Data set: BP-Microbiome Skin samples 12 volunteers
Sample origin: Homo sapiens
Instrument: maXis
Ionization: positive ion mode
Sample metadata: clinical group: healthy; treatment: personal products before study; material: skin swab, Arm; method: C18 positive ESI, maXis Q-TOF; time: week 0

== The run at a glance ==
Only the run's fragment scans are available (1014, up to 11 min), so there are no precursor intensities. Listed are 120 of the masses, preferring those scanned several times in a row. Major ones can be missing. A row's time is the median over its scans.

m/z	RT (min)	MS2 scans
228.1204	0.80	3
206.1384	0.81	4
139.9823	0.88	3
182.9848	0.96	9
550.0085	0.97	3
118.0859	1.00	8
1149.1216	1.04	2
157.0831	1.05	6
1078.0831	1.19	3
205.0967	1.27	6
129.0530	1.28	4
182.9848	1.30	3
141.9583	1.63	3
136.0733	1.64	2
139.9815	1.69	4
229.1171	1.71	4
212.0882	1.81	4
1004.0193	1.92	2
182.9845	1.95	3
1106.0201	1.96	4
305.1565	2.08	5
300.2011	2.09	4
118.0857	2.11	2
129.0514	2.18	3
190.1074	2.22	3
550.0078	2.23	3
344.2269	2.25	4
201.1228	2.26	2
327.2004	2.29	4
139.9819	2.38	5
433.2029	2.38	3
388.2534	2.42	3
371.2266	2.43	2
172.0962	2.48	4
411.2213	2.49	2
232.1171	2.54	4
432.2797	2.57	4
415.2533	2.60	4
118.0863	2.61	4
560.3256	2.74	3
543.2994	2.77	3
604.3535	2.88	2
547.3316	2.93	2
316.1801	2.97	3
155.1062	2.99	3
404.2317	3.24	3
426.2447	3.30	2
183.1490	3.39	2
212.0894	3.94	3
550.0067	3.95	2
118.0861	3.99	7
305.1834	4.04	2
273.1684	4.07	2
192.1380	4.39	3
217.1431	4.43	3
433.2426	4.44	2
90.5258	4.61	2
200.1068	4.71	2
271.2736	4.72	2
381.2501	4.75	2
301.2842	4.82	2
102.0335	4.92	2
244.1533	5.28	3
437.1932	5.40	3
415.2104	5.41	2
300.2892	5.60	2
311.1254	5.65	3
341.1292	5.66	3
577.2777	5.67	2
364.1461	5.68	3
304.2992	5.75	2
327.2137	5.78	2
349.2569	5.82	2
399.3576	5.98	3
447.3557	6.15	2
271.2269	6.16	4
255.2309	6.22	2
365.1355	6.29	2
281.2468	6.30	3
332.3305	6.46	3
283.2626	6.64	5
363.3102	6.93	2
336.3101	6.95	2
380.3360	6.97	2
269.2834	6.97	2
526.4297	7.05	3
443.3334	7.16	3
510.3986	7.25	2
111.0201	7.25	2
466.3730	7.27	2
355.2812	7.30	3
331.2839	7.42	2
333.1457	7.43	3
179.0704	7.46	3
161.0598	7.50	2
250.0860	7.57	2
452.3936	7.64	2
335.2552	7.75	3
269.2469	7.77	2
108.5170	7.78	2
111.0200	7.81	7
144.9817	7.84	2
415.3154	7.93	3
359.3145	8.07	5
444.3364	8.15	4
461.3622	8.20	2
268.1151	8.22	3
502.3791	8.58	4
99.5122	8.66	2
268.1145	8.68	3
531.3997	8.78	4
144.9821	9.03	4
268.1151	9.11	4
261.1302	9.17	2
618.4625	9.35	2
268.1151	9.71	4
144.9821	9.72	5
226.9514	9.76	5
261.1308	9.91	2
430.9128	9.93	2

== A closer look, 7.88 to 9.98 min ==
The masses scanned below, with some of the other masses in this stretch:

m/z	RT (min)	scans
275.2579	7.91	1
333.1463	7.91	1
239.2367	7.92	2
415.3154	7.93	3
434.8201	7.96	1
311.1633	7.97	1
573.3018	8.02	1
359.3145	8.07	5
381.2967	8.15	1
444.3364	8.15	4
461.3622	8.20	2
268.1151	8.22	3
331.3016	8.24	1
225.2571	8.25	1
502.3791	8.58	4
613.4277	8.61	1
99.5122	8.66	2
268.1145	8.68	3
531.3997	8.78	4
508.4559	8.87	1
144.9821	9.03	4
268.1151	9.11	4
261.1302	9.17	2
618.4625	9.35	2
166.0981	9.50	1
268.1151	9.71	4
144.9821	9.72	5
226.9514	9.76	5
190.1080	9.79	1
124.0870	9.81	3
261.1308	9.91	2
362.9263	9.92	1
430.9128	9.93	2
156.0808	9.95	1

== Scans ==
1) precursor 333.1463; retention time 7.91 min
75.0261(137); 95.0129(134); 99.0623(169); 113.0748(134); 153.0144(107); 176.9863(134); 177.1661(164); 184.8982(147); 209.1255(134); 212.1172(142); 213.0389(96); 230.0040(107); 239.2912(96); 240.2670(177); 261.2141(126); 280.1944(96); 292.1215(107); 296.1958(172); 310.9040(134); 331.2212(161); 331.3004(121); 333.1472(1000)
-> Ion formula C20H22NaO3+; adduct and structure open. Another ion of the same compound would help confirm this. Much of the strong signal is not assigned to this ion.

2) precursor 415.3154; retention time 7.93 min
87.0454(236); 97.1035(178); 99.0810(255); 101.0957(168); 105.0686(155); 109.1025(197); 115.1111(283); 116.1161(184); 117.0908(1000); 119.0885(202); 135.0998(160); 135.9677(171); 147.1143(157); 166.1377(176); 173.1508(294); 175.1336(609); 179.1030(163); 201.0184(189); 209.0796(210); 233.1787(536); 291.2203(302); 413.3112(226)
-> By mass alone: 109.1025 C8H13+, 87.0454 C4H7O2+. No confident formula. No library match.

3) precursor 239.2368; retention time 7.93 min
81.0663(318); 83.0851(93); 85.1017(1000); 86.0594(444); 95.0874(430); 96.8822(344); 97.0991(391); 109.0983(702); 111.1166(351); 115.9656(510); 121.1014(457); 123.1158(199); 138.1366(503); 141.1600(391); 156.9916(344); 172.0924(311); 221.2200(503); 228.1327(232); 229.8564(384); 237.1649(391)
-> Tentative composition C16H31O+. Much of the strong signal is not assigned to this ion.

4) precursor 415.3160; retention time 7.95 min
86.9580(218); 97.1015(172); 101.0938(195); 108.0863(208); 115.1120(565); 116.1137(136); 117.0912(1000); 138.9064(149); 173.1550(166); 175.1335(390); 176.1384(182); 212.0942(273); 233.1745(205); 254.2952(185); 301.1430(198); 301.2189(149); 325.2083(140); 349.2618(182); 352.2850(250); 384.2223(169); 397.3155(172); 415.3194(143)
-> By mass alone: 173.1550 C10H21O2+, 97.1015 C7H13+. Formula candidates: C22H43N2O5+, score 0.12. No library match.

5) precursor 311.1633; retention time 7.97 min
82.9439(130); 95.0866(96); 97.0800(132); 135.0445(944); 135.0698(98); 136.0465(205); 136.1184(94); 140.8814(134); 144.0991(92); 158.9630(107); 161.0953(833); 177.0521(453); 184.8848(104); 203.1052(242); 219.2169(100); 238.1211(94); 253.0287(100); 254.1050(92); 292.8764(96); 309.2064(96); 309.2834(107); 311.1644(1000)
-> Tentatively Avobenzone, COc1ccc(C(=O)CC(=O)c2ccc(C(C)(C)C)cc2)cc1 (C20H22O3, [M+H]+). Estimated probability 0.56. Class: Linear 1,3-diarylpropanoids.
Annotated peaks: 95.0866: C7H11+; 135.0445: C8H7O2+; 161.0953: C11H13O+; 203.1052: C13H15O2+; 311.1644: C20H23O3+ precursor
Chance of each structure for C20H22O3 [M+H]+: Avobenzone, COc1ccc(C(=O)CC(=O)c2ccc(C(C)(C)C)cc2)cc1 (0.56); 1-(3-tert-butylphenyl)-3-(4-methoxyphenyl)propane-1,3-dione, COc1ccc(C(=O)CC(=O)c2cccc(C(C)(C)C)c2)cc1 (0.06); something else (0.38)

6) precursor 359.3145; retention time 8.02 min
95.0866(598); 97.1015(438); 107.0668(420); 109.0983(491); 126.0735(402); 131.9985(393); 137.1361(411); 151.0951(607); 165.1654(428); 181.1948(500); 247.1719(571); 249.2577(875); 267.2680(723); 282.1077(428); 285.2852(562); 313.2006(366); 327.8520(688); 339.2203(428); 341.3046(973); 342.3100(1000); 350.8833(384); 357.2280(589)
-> Ion formula C21H43O4+; adduct and structure open. Much of the strong signal is not assigned to this ion.

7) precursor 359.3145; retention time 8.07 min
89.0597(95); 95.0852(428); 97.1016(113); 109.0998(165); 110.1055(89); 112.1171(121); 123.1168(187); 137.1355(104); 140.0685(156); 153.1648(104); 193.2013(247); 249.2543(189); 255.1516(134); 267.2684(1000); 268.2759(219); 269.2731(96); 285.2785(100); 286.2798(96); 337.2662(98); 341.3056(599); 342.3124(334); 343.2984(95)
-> Likely formula C21H42O4 ([M+H]+, ion C21H43O4+). Estimated probability 0.76.
Annotated peaks: 95.0852: C7H11+; 97.1016: C7H13+; 109.0998: C8H13+; 123.1168: C9H15+; 153.1648: C11H21+; 267.2684: C18H35O+ (C3H8O3 lost); 285.2785: C18H37O2+ (C3H6O2 lost); 341.3056: C21H41O3+ (H2O lost)

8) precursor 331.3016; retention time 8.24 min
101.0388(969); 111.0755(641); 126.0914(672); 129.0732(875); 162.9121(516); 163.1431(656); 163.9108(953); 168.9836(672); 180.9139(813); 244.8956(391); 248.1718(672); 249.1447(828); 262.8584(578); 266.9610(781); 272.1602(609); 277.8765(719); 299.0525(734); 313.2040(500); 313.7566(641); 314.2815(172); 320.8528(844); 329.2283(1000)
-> By mass alone: 101.0388 C8H5+. No confident formula. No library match.

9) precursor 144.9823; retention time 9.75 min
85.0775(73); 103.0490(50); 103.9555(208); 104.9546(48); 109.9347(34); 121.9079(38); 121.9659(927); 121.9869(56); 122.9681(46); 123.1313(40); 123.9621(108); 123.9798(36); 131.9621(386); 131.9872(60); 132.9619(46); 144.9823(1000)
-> Likely inorganic or metal-containing ion. Estimated probability 0.80.

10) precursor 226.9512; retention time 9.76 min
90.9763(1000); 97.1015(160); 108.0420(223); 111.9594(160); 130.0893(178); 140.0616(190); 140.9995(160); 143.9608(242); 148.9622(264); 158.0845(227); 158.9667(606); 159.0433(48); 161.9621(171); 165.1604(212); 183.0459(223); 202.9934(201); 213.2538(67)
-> Likely salt cluster ion. A better scan would help confirm this. Estimated probability 0.95.

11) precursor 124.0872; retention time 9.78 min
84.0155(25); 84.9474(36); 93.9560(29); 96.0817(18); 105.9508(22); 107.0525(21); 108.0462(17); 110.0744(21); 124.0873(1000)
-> Tentative composition C6H10N3+. A better scan would help confirm this.

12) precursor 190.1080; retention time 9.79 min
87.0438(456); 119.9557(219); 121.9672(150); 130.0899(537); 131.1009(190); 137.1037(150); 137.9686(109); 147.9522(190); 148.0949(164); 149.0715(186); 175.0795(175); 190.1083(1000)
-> Ion formula C8H16NO4+; adduct and structure open. A better scan would help confirm this.

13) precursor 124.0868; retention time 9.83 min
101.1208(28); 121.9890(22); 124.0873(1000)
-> Tentative composition C6H10N3+. A better scan would help confirm this.

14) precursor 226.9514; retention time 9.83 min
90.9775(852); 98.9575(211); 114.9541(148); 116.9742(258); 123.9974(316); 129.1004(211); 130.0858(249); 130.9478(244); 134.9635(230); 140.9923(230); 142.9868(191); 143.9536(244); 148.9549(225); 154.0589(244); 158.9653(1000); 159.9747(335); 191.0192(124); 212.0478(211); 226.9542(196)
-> Likely salt cluster ion. A better scan would help confirm this. Estimated probability 0.95.

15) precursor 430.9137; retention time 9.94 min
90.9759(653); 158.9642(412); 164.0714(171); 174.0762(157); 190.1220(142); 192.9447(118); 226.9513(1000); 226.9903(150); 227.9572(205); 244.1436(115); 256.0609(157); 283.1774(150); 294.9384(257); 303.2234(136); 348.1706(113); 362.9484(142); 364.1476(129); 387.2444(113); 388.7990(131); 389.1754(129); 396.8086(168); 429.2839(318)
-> Likely salt cluster ion. A better scan would help confirm this. Estimated probability 0.78.

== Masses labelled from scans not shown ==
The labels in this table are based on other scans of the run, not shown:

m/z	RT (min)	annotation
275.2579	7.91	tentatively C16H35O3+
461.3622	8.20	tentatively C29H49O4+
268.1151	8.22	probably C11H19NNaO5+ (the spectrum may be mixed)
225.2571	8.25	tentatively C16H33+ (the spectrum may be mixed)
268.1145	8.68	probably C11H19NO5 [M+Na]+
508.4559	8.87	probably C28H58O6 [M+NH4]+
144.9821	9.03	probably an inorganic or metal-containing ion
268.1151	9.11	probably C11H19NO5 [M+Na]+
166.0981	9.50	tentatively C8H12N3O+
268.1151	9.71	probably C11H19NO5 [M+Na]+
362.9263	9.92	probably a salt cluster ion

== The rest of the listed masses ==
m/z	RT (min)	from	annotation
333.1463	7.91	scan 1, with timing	probably [M+Na]+ of the molecule that gives 311.1633 (tentatively Avobenzone)
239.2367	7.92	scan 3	tentatively C16H31O+ (the spectrum may be mixed)
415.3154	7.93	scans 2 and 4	unknown
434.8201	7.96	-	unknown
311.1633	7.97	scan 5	tentatively Avobenzone, C20H22O3 [M+H]+
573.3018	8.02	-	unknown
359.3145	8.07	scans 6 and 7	probably C21H42O4 [M+H]+
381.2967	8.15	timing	probably [M+Na]+ of the molecule that gives 359.3145 (C21H42O4)
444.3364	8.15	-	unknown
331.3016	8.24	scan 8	unknown
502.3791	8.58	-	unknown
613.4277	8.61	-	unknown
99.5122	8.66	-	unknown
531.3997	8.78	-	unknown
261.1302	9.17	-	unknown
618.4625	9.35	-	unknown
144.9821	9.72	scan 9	probably an inorganic or metal-containing ion
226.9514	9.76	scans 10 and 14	probably a salt cluster ion
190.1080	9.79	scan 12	probably C8H16NO4+
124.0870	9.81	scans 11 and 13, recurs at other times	tentatively C6H10N3+ (perhaps background, or a peak's tail)
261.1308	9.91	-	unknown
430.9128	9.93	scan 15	probably a salt cluster ion
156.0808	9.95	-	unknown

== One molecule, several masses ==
- At 7.97 min, 2 masses probably come from one molecule, tentatively Avobenzone (C20H22O3): 311.1633 [M+H]+ and 333.1463 [M+Na]+.
- At 8.07 min, 2 masses probably come from one molecule, C21H42O4: 359.3145 [M+H]+ and 381.2967 [M+Na]+.